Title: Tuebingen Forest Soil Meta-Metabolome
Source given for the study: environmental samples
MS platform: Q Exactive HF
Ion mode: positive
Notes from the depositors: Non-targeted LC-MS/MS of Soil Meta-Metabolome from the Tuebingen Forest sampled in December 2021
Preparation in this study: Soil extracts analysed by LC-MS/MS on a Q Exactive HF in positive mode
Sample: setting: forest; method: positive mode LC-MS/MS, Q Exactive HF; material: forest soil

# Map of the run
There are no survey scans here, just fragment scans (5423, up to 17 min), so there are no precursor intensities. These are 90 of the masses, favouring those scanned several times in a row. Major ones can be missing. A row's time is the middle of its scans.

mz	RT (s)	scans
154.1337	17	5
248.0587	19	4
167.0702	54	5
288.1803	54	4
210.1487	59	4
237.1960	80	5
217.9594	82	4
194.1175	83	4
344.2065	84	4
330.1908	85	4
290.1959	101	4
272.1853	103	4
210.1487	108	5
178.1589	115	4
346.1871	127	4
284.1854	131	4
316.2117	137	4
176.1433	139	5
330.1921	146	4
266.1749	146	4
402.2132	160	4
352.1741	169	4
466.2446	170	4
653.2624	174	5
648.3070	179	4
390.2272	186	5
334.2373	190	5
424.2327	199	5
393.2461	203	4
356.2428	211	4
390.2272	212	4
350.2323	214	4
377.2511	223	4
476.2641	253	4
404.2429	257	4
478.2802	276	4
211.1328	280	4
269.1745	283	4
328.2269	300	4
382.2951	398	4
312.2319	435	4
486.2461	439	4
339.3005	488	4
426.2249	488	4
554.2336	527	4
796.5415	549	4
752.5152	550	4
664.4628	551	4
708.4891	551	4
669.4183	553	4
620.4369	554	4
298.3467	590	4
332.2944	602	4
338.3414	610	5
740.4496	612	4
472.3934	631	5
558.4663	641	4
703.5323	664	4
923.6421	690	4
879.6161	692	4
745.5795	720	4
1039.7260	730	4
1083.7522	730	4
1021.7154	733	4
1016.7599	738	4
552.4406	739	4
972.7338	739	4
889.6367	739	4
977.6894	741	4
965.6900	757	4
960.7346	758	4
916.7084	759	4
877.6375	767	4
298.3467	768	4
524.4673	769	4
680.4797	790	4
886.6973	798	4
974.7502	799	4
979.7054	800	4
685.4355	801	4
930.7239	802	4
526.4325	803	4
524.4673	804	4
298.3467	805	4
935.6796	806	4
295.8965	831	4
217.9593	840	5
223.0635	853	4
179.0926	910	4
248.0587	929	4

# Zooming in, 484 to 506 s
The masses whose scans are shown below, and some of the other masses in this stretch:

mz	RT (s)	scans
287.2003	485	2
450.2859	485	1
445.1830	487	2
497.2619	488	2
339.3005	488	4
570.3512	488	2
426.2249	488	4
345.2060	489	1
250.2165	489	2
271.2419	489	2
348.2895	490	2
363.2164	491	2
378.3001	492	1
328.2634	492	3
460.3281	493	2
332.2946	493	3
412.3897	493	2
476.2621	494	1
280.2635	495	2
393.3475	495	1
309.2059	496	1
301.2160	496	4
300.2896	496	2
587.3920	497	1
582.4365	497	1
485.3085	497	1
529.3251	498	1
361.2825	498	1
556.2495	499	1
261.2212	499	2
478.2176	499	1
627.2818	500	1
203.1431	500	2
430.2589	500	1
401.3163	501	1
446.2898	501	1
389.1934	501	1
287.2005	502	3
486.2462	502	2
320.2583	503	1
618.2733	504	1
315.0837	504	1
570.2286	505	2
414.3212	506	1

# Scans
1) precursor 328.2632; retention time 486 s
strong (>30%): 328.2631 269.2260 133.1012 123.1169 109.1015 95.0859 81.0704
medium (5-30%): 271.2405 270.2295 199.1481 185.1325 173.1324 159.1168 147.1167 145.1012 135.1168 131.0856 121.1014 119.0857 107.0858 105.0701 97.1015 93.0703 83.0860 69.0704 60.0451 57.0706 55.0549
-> Composition C22H34NO+; not identified further. This ion alone may not settle the call. Estimated probability 0.96.
Peak formulas, by exact mass: 55.0549 = C4H7+ | 57.0706 = C4H9+ | 60.0451 = C2H6NO+ | 69.0704 = C5H9+ | 81.0704 = C6H9+ | 83.0860 = C6H11+ | 93.0703 = C7H9+ | 95.0859 = C7H11+ | 97.1015 = C7H13+ | 105.0701 = C8H9+ | 107.0858 = C8H11+ | 109.1015 = C8H13+ | 119.0857 = C9H11+ | 185.1325 = C14H17+ loss of C8H17NO | 199.1481 = C15H19+ loss of C7H15NO | 269.2260 = C20H29+ loss of C2H5NO | 328.2631 = C22H34NO+ (precursor)

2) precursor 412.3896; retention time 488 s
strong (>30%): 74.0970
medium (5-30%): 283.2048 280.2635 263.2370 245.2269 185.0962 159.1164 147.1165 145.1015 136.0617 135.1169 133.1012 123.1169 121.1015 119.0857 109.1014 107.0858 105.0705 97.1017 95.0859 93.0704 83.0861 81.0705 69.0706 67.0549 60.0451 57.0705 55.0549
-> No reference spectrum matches. No confident formula. Fragments with one fitting formula: 119.0857 C9H11+, 109.1014 C8H13+, 107.0858 C8H11+, 97.1017 C7H13+, 95.0859 C7H11+, 93.0704 C7H9+, 83.0861 C6H11+, 81.0705 C6H9+.

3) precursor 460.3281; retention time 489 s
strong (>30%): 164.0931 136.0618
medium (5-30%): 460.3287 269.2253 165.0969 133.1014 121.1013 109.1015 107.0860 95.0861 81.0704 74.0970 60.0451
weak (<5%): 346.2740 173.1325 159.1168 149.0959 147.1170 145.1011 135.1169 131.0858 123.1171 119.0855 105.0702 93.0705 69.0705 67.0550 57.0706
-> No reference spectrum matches. Candidate ion formulas, none certain: C25H42N5O3+, score 0.23. Fragments with one fitting formula: 164.0931 C7H10N5+, 109.1015 C8H13+, 107.0860 C8H11+, 95.0861 C7H11+, 81.0704 C6H9+.

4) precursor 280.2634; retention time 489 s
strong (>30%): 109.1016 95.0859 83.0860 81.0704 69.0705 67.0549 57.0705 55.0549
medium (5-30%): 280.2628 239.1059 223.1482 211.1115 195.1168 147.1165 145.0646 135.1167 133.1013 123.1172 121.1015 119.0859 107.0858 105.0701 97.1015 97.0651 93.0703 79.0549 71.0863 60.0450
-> Tentatively the lipid FA 18:2 amide (C18H33NO, [M+H]+). Estimated probability 0.64.
Peak formulas, by exact mass: 55.0549 = C4H7+ | 57.0705 = C4H9+ | 60.0450 = C2H6NO+ | 67.0549 = C5H7+ | 69.0705 = C5H9+ | 71.0863 = C5H11+ | 79.0549 = C6H7+ | 81.0704 = C6H9+ loss of C12H25NO | 83.0860 = C6H11+ loss of C12H23NO | 93.0703 = C7H9+ loss of C11H25NO | 95.0859 = C7H11+ loss of C11H23NO | 97.0651 = C6H9O+ loss of C12H25N | 97.1015 = C7H13+ loss of C11H21NO | 105.0701 = C8H9+ | 107.0858 = C8H11+ loss of C10H23NO | 109.1016 = C8H13+ loss of C10H21NO | 119.0859 = C9H11+ | 280.2628 = C18H34NO+ (precursor)

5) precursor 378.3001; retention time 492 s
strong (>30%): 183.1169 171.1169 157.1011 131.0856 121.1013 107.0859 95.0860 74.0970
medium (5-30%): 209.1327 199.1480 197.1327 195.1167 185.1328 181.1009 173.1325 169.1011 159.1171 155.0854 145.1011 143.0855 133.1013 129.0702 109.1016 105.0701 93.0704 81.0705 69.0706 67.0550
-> Composition C23H40NO3+; not identified further. Estimated probability 0.97.
Peak formulas, by exact mass: 67.0550 = C5H7+ | 69.0706 = C5H9+ | 81.0705 = C6H9+ | 93.0704 = C7H9+ | 95.0860 = C7H11+ | 105.0701 = C8H9+ | 107.0859 = C8H11+ | 109.1016 = C8H13+ | 129.0702 = C10H9+ | 143.0855 = C11H11+ | 155.0854 = C12H11+ | 169.1011 = C13H13+ | 181.1009 = C14H13+ | 183.1169 = C14H15+ | 185.1328 = C14H17+ | 195.1167 = C15H15+ | 197.1327 = C15H17+ | 199.1480 = C15H19+

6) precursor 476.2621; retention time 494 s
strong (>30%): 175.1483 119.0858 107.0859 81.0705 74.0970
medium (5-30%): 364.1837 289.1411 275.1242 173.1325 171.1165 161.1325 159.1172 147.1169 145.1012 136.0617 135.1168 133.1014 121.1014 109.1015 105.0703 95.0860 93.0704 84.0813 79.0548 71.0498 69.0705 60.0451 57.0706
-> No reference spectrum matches. No confident formula. Fragments with one fitting formula: 161.1325 C12H17+, 119.0858 C9H11+, 109.1015 C8H13+, 107.0859 C8H11+, 105.0703 C8H9+, 95.0860 C7H11+, 93.0704 C7H9+, 84.0813 C5H10N+, 79.0548 C6H7+.

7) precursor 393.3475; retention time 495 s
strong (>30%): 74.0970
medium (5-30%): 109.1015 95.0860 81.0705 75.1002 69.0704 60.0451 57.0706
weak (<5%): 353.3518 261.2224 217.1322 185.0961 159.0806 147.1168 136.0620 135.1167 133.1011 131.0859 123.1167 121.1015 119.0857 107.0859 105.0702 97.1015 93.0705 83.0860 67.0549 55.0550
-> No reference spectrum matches. No confident formula. Fragments with one fitting formula: 109.1015 C8H13+, 95.0860 C7H11+.

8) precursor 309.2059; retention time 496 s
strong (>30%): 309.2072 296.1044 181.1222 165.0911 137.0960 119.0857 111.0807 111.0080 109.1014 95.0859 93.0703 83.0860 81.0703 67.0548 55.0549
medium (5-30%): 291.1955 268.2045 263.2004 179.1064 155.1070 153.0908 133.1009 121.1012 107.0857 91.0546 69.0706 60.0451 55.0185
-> Composition C18H29O4+; not identified further. Estimated probability 1.00.
Peak formulas, by exact mass: 55.0185 = C3H3O+ | 55.0549 = C4H7+ | 67.0548 = C5H7+ | 69.0706 = C5H9+ | 81.0703 = C6H9+ | 83.0860 = C6H11+ | 91.0546 = C7H7+ | 93.0703 = C7H9+ | 95.0859 = C7H11+ | 107.0857 = C8H11+ | 109.1014 = C8H13+ | 111.0080 = C5H3O3+ loss of C13H26O | 111.0807 = C7H11O+ loss of C11H18O3 | 119.0857 = C9H11+ loss of C9H18O4 | 137.0960 = C9H13O+ loss of C9H16O3 | 153.0908 = C9H13O2+ loss of C9H16O2 | 155.1070 = C9H15O2+ loss of C9H14O2 | 165.0911 = C10H13O2+ loss of C8H16O2 | 179.1064 = C11H15O2+ loss of C7H14O2 | 181.1222 = C11H17O2+ loss of C7H12O2 | 263.2004 = C17H27O2+ loss of CH2O2 | 291.1955 = C18H27O3+ loss of H2O | 309.2072 = C18H29O4+ (precursor)

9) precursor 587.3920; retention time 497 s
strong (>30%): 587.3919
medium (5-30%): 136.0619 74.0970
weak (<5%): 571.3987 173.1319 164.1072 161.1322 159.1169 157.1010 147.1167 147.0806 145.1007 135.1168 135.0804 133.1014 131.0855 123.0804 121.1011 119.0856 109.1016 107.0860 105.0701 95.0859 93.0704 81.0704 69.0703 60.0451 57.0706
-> Best ion formula, uncertain: C33H56NaO7+. This spectrum alone may not be enough to confirm it.

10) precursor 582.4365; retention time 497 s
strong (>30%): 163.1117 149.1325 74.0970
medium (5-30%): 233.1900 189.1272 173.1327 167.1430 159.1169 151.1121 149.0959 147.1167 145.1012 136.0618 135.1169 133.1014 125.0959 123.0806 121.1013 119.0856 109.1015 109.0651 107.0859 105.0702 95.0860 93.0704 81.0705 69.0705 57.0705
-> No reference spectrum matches. No confident formula. Fragments with one fitting formula: 167.1430 C11H19O+, 163.1117 C11H15O+, 151.1121 C10H15O+, 149.1325 C11H17+, 149.0959 C10H13O+, 125.0959 C8H13O+, 123.0806 C8H11O+, 119.0856 C9H11+, 109.1015 C8H13+, 109.0651 C7H9O+, 107.0859 C8H11+, 105.0702 C8H9+, 95.0860 C7H11+, 93.0704 C7H9+.

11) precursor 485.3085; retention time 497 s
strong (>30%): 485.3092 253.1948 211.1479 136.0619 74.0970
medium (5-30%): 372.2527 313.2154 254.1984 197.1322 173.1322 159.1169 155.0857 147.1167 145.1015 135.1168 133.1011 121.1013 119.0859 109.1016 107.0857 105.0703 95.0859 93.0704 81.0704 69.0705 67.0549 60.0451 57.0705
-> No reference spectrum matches. No confident formula. Fragments with one fitting formula: 155.0857 C12H11+, 119.0859 C9H11+, 109.1016 C8H13+, 107.0857 C8H11+, 105.0703 C8H9+, 95.0859 C7H11+, 93.0704 C7H9+, 81.0704 C6H9+.

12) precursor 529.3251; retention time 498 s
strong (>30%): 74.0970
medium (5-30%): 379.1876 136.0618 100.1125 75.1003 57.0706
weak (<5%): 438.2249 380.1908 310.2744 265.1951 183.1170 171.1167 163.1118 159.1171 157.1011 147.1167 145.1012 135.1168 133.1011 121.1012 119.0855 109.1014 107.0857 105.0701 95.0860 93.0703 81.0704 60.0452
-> Best ion formula, uncertain: C30H45N2O6+. This ion alone may not settle the call. Estimated probability 0.63.
Peak formulas, by exact mass: 57.0706 = C4H9+ | 74.0970 = C4H12N+ | 95.0860 = C7H11+ | 100.1125 = C6H14N+ | 379.1876 = C19H27N2O6+ loss of C11H18

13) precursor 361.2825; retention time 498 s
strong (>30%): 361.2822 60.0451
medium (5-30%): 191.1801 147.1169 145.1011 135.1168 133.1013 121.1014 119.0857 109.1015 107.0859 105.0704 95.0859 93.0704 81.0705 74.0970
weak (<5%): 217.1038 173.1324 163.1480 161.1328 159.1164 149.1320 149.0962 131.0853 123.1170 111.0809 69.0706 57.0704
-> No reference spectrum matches. No confident formula. Fragments with one fitting formula: 163.1480 C12H19+, 161.1328 C12H17+, 149.0962 C10H13O+, 119.0857 C9H11+, 111.0809 C7H11O+, 109.1015 C8H13+, 107.0859 C8H11+, 105.0704 C8H9+, 95.0859 C7H11+, 93.0704 C7H9+, 81.0705 C6H9+.

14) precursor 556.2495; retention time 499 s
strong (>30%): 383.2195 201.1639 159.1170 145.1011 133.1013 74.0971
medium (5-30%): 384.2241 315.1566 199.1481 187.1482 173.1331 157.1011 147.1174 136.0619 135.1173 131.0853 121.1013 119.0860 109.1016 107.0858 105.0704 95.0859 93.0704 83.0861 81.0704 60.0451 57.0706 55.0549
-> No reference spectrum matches. No confident formula. Fragments with one fitting formula: 119.0860 C9H11+, 109.1016 C8H13+, 107.0858 C8H11+, 105.0704 C8H9+, 95.0859 C7H11+, 93.0704 C7H9+, 83.0861 C6H11+, 81.0704 C6H9+.

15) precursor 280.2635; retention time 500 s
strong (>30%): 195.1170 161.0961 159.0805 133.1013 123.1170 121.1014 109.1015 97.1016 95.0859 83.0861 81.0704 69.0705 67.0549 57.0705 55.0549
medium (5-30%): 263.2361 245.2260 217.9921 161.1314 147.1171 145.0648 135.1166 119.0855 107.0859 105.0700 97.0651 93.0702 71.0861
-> Composition C18H34NO+; not identified further. Estimated probability 1.00. Class: Fatty Acyls.
Peak formulas, by exact mass: 55.0549 = C4H7+ | 57.0705 = C4H9+ | 67.0549 = C5H7+ | 69.0705 = C5H9+ | 71.0861 = C5H11+ | 81.0704 = C6H9+ loss of C12H25NO | 83.0861 = C6H11+ loss of C12H23NO | 93.0702 = C7H9+ loss of C11H25NO | 95.0859 = C7H11+ loss of C11H23NO | 97.0651 = C6H9O+ loss of C12H25N | 97.1016 = C7H13+ loss of C11H21NO | 105.0700 = C8H9+ | 107.0859 = C8H11+ loss of C10H23NO | 109.1015 = C8H13+ loss of C10H21NO | 119.0855 = C9H11+ | 245.2260 = C18H29+ loss of H2O + NH3

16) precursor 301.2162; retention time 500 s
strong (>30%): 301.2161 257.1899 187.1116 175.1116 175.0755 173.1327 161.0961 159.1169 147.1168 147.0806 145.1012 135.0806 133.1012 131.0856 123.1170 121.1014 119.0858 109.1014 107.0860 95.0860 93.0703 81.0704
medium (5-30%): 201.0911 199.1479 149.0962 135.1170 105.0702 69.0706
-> Composition C20H29O2+; not identified further. Estimated probability 1.00.
Peak formulas, by exact mass: 69.0706 = C5H9+ | 81.0704 = C6H9+ | 93.0703 = C7H9+ | 95.0860 = C7H11+ | 105.0702 = C8H9+ loss of C12H20O2 | 107.0860 = C8H11+ loss of C12H18O2 | 109.1014 = C8H13+ loss of C12H16O2 | 119.0858 = C9H11+ loss of C11H18O2 | 135.0806 = C9H11O+ loss of C11H18O | 147.0806 = C10H11O+ loss of C10H18O | 149.0962 = C10H13O+ loss of C10H16O | 161.0961 = C11H13O+ loss of C9H16O | 175.0755 = C11H11O2+ loss of C9H18 | 175.1116 = C12H15O+ loss of C8H14O | 187.1116 = C13H15O+ loss of C7H14O | 199.1479 = C15H19+ loss of C5H10O2 | 201.0911 = C13H13O2+ loss of C7H16 | 257.1899 = C18H25O+ loss of C2H4O | 301.2161 = C20H29O2+ (precursor)

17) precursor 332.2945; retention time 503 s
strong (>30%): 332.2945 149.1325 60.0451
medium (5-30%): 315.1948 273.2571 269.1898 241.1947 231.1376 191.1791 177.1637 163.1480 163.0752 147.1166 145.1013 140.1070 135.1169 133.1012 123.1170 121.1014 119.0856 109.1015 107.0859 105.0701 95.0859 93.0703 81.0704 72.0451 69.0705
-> Composition C22H38NO+; not identified further. Estimated probability 1.00.
Peak formulas, by exact mass: 60.0451 = C2H6NO+ | 69.0705 = C5H9+ | 72.0451 = C3H6NO+ | 81.0704 = C6H9+ | 93.0703 = C7H9+ | 95.0859 = C7H11+ | 105.0701 = C8H9+ | 107.0859 = C8H11+ | 109.1015 = C8H13+ | 119.0856 = C9H11+ | 140.1070 = C8H14NO+ loss of C14H24 | 149.1325 = C11H17+ loss of C11H21NO | 163.1480 = C12H19+ loss of C10H19NO | 177.1637 = C13H21+ loss of C9H17NO | 191.1791 = C14H23+ loss of C8H15NO | 273.2571 = C20H33+ loss of C2H5NO | 332.2945 = C22H38NO+ (precursor)

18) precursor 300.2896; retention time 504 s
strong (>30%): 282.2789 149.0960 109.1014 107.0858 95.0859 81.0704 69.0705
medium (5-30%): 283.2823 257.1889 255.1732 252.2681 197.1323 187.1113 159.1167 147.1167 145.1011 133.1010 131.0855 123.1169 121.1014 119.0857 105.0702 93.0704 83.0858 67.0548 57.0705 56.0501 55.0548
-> C18H38NO2+; most likely C18H37NO2 as [M+H]+. No structure assigned. Estimated probability 1.00.
Peak formulas, by exact mass: 55.0548 = C4H7+ | 56.0501 = C3H6N+ | 57.0705 = C4H9+ | 67.0548 = C5H7+ | 69.0705 = C5H9+ | 81.0704 = C6H9+ | 83.0858 = C6H11+ | 93.0704 = C7H9+ | 95.0859 = C7H11+ | 105.0702 = C8H9+ | 107.0858 = C8H11+ | 109.1014 = C8H13+ | 119.0857 = C9H11+ | 252.2681 = C17H34N+ loss of CH4O2 | 282.2789 = C18H36NO+ loss of H2O

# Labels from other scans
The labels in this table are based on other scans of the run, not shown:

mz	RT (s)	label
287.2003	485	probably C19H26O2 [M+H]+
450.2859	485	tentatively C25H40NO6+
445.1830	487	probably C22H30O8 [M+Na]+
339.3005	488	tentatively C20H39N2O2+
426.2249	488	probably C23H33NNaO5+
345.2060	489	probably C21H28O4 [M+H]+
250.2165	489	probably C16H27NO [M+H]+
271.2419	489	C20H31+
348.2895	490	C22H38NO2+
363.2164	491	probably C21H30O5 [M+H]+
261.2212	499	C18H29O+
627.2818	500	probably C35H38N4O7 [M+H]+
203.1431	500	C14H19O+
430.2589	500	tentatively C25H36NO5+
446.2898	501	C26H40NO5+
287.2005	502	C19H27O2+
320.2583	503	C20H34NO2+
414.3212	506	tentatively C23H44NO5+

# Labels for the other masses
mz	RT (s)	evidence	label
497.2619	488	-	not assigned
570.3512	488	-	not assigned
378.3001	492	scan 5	C23H40NO3+
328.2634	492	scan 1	probably C22H34NO+
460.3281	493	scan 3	not assigned
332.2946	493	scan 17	C22H38NO+
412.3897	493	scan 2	not assigned
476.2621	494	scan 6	not assigned
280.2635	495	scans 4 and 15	tentatively FA 18:2 amide, C18H33NO [M+H]+
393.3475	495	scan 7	not assigned
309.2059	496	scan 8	C18H29O4+
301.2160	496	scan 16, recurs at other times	C20H29O2+ (perhaps background, or a peak's tail)
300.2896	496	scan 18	probably C18H37NO2 [M+H]+
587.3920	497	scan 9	tentatively C33H56NaO7+
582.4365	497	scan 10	not assigned
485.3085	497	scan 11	not assigned
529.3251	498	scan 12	tentatively C30H45N2O6+
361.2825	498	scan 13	not assigned
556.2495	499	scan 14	not assigned
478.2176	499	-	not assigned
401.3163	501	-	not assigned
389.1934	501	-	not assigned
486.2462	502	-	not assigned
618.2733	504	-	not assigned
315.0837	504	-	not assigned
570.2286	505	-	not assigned